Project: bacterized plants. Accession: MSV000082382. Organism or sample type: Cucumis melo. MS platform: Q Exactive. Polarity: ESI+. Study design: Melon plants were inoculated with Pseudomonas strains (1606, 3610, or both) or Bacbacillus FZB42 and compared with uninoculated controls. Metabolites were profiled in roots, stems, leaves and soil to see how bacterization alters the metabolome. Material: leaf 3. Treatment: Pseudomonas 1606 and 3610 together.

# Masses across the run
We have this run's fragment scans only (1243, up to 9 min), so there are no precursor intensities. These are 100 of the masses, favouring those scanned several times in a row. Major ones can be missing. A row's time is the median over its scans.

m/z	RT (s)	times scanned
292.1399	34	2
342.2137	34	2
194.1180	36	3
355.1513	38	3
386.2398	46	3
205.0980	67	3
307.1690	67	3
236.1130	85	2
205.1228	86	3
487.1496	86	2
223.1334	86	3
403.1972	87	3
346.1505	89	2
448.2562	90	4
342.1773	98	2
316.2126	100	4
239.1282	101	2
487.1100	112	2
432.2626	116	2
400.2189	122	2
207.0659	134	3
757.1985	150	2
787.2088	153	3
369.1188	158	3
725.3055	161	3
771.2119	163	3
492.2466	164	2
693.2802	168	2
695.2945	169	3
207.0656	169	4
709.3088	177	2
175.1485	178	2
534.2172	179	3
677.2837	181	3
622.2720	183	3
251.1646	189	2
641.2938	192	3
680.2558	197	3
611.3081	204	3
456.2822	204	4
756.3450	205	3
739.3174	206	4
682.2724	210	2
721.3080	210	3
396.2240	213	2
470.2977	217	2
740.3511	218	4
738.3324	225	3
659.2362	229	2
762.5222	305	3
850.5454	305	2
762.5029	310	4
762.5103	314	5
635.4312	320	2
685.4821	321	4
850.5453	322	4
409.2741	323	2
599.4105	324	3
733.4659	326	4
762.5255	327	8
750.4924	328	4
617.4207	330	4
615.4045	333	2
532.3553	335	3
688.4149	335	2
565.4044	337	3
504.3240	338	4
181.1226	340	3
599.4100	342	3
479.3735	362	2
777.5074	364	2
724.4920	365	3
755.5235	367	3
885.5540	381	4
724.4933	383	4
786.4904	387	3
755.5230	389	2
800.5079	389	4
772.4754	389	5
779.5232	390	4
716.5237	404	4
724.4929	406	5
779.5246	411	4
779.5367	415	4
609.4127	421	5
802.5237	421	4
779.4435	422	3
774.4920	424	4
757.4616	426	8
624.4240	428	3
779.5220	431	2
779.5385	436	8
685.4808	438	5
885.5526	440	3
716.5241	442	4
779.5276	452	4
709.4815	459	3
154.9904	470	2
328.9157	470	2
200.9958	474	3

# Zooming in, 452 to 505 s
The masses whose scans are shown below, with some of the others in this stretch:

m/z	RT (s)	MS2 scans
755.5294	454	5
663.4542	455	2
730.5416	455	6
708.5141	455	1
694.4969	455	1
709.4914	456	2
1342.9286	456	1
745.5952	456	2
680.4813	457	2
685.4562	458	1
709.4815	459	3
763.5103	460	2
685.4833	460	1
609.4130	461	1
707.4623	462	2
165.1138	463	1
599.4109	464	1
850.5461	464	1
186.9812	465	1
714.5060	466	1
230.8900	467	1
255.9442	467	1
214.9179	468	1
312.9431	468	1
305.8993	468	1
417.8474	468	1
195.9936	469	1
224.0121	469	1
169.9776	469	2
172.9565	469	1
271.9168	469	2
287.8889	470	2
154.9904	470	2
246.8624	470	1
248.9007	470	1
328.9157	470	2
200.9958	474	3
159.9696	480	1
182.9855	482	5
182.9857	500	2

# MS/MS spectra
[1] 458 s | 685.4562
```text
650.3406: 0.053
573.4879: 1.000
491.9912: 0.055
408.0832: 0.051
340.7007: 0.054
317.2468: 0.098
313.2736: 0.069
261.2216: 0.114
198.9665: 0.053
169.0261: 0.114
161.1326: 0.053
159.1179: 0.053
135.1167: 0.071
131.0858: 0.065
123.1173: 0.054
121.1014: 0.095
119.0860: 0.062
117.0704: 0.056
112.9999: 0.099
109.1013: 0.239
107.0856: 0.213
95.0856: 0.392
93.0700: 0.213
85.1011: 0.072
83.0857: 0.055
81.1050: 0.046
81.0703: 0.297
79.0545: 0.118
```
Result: Tentative composition C36H66N2O8P+.
Peaks: m/z 79.0545 C6H7+ | m/z 81.0703 C6H9+ | m/z 83.0857 C6H11+ | m/z 85.1011 C6H13+ | m/z 93.0700 C7H9+ | m/z 95.0856 C7H11+ | m/z 107.0856 C8H11+ | m/z 109.1013 C8H13+ | m/z 112.9999 CH6O4P+ | m/z 117.0704 C9H9+ | m/z 119.0860 C9H11+ | m/z 121.1014 C9H13+ | m/z 123.1173 C9H15+ | m/z 131.0858 C10H11+ | m/z 135.1167 C10H15+ | m/z 159.1179 C12H15+ | m/z 161.1326 C12H17+ | m/z 169.0261 C4H10O5P+ | m/z 261.2216 C18H29O+ | m/z 313.2736 C19H37O3+ | m/z 317.2468 C21H33O2+

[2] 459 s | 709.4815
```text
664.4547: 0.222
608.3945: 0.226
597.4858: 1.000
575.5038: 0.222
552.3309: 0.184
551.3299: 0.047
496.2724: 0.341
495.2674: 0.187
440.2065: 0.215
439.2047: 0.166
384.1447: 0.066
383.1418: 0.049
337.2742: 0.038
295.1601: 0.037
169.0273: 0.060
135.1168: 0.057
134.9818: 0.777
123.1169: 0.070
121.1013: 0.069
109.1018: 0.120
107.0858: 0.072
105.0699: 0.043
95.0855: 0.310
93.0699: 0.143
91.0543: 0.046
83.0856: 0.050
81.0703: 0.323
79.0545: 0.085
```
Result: Likely formula C38H71O8P ([M+Na]+, ion C38H71NaO8P+). Class: Glycerophospholipids.
Peaks: m/z 79.0545 C6H7+ | m/z 81.0703 C6H9+ | m/z 83.0856 C6H11+ | m/z 91.0543 C7H7+ | m/z 93.0699 C7H9+ | m/z 95.0855 C7H11+ | m/z 105.0699 C8H9+ | m/z 107.0858 C8H11+ | m/z 109.1018 C8H13+ | m/z 121.1013 C9H13+ | m/z 123.1169 C9H15+ | m/z 134.9818 CH5NaO4P+ | m/z 135.1168 C10H15+

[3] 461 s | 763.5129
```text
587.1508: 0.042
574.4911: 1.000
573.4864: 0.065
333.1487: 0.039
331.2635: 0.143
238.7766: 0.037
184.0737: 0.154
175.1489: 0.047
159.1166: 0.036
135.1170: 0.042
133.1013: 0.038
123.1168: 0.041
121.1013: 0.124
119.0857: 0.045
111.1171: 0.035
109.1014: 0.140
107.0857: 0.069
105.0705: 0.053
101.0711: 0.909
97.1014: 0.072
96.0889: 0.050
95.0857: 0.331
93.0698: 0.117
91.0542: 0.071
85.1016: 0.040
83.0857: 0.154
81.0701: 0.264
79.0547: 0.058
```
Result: Small ions: 121.1013 C9H13+, 109.1014 C8H13+, 107.0857 C8H11+, 105.0705 C8H9+, 101.0711 C4H9N2O+, 97.1014 C7H13+, 95.0857 C7H11+, 93.0698 C7H9+, 91.0542 C7H7+, 83.0857 C6H11+, 81.0701 C6H9+, 79.0547 C6H7+. No formula scored well. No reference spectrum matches.

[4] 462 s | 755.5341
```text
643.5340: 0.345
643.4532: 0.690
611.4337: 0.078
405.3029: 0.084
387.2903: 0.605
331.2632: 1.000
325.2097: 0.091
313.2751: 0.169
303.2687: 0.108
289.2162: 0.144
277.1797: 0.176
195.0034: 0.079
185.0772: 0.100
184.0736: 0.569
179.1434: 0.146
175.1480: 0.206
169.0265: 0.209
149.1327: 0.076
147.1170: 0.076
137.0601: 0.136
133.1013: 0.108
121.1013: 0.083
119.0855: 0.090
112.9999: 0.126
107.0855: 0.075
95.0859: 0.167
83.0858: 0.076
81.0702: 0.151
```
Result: Tentative composition C41H76N2O8P+. This ion alone may not settle the call.
Peaks: m/z 81.0702 C6H9+ | m/z 83.0858 C6H11+ | m/z 95.0859 C7H11+ | m/z 107.0855 C8H11+ | m/z 112.9999 CH6O4P+ | m/z 119.0855 C9H11+ | m/z 121.1013 C9H13+ | m/z 133.1013 C10H13+ | m/z 137.0601 C8H9O2+ | m/z 147.1170 C11H15+ | m/z 149.1327 C11H17+ | m/z 169.0265 C4H10O5P+ | m/z 175.1480 C13H19+ | m/z 179.1434 C12H19O+ | m/z 184.0736 C5H15NO4P+ | m/z 277.1797 C17H25O3+ | m/z 289.2162 C19H29O2+ | m/z 303.2687 C21H35O+ | m/z 313.2751 C19H37O3+ | m/z 331.2632 C22H35O2+ | m/z 387.2903 C25H39O3+

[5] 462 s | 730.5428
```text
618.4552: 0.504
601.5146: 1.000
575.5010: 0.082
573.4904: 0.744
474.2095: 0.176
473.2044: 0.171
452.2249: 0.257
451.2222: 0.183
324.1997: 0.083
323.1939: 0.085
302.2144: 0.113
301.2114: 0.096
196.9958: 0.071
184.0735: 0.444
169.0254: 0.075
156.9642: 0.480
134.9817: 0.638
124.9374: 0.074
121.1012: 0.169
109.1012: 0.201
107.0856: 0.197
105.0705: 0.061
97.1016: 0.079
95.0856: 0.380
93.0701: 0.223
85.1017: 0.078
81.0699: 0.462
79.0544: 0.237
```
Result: Tentative composition C40H77NO8P+. A better scan would help confirm this.
Peaks: m/z 79.0544 C6H7+ | m/z 81.0699 C6H9+ | m/z 85.1017 C6H13+ | m/z 93.0701 C7H9+ | m/z 95.0856 C7H11+ | m/z 97.1016 C7H13+ | m/z 105.0705 C8H9+ | m/z 107.0856 C8H11+ | m/z 109.1012 C8H13+ | m/z 121.1012 C9H13+ | m/z 169.0254 C4H10O5P+ | m/z 184.0735 C5H15NO4P+ | m/z 573.4904 C37H65O4+
Ranked candidates for C40H73O8P [M+NH4]+: 13% CCC=CCC=CCC=CCCCCCCCCCC(=O)OC(COC(=O)CCCCCCCCCCCCCCC)COP(=O)(O)OC | 13% CCC=CCC=CCC=CCCCCCCCC(=O)OC(COC(=O)CCCCCCCCCCCCCCCCC)COP(=O)(O)OC | 74% not listed

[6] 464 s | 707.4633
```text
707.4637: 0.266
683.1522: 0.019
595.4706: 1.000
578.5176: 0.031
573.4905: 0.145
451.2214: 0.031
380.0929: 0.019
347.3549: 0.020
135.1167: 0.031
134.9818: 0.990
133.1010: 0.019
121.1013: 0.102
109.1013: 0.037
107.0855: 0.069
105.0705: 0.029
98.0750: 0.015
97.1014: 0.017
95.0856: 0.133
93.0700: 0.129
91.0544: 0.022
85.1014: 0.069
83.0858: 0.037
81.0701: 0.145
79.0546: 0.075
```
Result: Likely formula C38H69O8P ([M+Na]+, ion C38H69NaO8P+). Class: Glycerophospholipids.
Peaks: m/z 79.0546 C6H7+ | m/z 81.0701 C6H9+ | m/z 85.1014 C6H13+ | m/z 93.0700 C7H9+ | m/z 95.0856 C7H11+ | m/z 107.0855 C8H11+ | m/z 121.1013 C9H13+ | m/z 134.9818 CH5NaO4P+ | m/z 573.4905 C37H65O4+ | m/z 707.4637 C38H69NaO8P+ (precursor)

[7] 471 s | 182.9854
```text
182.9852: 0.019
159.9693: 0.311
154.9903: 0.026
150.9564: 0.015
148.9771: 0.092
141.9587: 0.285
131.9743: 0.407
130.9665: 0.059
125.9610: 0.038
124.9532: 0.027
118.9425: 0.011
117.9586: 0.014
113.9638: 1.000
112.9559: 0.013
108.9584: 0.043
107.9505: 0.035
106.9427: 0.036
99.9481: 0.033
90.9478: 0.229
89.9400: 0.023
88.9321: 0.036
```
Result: Likely iron adduct ion: FeC5H7N2O2+.

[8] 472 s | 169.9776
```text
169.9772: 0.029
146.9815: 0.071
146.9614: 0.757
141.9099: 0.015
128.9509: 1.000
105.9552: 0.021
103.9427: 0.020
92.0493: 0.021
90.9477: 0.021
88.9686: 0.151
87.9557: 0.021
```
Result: Reads as inorganic or metal-containing ion.

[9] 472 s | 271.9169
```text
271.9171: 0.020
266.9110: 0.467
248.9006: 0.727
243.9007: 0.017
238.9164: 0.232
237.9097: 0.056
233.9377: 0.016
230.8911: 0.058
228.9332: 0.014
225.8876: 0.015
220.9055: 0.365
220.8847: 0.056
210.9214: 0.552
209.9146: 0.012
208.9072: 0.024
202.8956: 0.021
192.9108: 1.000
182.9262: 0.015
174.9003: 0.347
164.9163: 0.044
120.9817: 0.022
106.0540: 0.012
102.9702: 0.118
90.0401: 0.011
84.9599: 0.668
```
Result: Reads as inorganic or metal-containing ion.

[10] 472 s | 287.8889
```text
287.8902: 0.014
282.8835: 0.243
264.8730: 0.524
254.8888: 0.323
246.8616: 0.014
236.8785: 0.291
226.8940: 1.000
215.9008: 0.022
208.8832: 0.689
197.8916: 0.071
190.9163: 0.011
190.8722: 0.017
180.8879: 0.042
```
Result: Reads as inorganic or metal-containing ion.

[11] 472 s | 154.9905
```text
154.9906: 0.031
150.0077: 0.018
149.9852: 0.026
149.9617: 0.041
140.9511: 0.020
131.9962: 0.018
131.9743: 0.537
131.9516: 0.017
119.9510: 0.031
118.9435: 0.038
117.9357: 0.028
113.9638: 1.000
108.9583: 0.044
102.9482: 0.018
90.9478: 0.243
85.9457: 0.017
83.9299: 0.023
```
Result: Reads as inorganic or metal-containing ion.

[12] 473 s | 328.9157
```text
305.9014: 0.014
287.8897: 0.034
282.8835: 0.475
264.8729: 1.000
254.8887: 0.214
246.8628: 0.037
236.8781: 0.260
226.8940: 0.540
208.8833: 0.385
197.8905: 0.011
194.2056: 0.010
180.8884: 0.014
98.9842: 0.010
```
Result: Reads as inorganic or metal-containing ion.

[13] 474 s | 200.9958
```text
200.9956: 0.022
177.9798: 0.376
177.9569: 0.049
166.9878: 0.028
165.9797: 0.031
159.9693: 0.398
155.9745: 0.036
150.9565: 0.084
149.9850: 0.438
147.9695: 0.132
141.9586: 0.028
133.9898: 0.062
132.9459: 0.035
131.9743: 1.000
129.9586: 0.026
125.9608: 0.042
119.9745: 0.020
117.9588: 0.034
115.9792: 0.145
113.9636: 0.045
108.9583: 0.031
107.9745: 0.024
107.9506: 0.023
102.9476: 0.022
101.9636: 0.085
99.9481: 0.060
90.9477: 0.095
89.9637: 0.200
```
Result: Reads as inorganic or metal-containing ion.

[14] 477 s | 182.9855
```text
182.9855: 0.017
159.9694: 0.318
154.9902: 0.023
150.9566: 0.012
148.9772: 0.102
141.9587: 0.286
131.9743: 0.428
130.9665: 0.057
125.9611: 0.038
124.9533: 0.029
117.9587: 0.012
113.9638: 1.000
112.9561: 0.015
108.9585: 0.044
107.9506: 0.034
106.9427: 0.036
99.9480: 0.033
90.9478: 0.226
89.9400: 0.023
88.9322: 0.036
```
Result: Likely iron adduct ion: FeC5H7N2O2+.

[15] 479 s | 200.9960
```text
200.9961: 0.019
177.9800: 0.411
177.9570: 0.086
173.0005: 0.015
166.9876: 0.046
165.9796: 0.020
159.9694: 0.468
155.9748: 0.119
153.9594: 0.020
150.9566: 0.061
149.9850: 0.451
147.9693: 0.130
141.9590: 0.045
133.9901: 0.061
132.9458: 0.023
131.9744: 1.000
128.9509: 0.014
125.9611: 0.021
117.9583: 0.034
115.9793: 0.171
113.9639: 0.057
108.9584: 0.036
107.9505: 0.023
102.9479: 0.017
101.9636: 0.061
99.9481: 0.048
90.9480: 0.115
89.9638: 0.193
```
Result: Reads as inorganic or metal-containing ion.

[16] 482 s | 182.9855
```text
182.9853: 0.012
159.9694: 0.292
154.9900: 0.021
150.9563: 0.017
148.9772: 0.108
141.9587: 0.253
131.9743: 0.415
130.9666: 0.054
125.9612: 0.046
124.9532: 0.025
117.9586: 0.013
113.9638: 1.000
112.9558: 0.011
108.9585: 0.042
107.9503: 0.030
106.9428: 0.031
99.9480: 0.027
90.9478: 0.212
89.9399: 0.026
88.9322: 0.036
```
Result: Likely iron adduct ion: FeC5H7N2O2+.

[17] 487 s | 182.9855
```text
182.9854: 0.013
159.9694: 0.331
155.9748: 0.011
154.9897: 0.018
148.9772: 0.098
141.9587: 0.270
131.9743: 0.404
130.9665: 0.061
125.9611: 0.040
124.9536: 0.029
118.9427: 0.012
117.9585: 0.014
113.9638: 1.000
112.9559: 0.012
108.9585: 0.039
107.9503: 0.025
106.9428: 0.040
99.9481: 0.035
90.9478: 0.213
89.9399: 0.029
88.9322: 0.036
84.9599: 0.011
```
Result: Reads as inorganic or metal-containing ion.

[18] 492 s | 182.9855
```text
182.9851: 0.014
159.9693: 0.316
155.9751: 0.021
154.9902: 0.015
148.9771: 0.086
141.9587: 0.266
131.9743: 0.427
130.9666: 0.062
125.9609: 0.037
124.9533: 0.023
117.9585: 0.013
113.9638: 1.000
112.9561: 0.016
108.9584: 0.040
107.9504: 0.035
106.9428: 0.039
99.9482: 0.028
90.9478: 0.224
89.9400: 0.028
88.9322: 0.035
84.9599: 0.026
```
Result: Reads as inorganic or metal-containing ion.

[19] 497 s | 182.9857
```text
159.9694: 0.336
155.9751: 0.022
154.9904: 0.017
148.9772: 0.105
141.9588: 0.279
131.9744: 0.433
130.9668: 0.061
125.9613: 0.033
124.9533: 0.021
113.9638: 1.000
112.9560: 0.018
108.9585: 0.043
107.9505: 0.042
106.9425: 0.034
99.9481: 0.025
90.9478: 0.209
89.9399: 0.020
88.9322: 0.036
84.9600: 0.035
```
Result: Reads as inorganic or metal-containing ion.

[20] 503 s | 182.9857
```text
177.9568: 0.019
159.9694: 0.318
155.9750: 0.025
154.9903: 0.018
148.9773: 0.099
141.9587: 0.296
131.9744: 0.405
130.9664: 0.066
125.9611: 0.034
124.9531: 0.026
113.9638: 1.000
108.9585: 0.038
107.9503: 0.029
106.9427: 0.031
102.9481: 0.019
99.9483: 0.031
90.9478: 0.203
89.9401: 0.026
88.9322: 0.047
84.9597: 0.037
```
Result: Reads as inorganic or metal-containing ion.

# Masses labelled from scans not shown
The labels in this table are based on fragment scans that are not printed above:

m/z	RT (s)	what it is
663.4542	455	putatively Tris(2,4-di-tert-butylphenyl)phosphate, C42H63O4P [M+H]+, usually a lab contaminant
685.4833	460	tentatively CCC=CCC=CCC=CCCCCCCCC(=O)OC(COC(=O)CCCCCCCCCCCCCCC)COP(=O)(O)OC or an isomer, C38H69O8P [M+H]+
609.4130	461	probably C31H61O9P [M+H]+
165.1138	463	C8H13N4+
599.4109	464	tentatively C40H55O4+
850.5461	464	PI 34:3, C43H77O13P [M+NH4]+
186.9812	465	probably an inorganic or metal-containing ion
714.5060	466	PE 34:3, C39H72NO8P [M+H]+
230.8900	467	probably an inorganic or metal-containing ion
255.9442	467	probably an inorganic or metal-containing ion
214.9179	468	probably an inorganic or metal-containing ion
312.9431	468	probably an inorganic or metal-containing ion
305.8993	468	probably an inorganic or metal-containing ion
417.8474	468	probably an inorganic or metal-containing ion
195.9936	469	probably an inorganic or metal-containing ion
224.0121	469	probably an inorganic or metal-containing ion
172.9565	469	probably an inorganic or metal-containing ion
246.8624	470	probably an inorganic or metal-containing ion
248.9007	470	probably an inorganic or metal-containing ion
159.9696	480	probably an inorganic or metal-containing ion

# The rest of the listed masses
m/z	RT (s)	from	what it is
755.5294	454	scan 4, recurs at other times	tentatively C41H76N2O8P+ (perhaps background, or a peak's tail)
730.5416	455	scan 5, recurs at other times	tentatively C40H77NO8P+ (perhaps background, or a peak's tail)
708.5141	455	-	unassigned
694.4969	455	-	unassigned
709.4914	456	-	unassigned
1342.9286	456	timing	probably [2M+NH4]+ of the molecule that gives 663.4542 (putatively Tris(2,4-di-tert-butylphenyl)phosphate), usually a lab contaminant
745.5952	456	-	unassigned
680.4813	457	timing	probably [M+NH4]+ of the molecule that gives 663.4542 (putatively Tris(2,4-di-tert-butylphenyl)phosphate), usually a lab contaminant
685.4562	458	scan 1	tentatively C36H66N2O8P+
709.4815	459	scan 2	probably C38H71O8P [M+Na]+
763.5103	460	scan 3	unassigned
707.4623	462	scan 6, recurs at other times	probably C38H69O8P [M+Na]+ (perhaps background, or a peak's tail)
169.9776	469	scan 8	probably an inorganic or metal-containing ion
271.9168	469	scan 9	probably an inorganic or metal-containing ion
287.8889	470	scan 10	probably an inorganic or metal-containing ion
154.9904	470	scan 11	probably an inorganic or metal-containing ion
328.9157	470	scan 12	probably an inorganic or metal-containing ion
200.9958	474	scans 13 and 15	probably an inorganic or metal-containing ion
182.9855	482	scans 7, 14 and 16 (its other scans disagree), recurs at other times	probably an iron adduct ion (perhaps background, or a peak's tail)
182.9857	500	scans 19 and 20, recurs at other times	probably an inorganic or metal-containing ion (perhaps background, or a peak's tail)

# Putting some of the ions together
- At 455 s, 3 masses probably come from one molecule, putatively Tris(2,4-di-tert-butylphenyl)phosphate (C42H63O4P), usually a lab contaminant: 663.4542 [M+H]+, 680.4813 [M+NH4]+ and 1342.9286 [2M+NH4]+.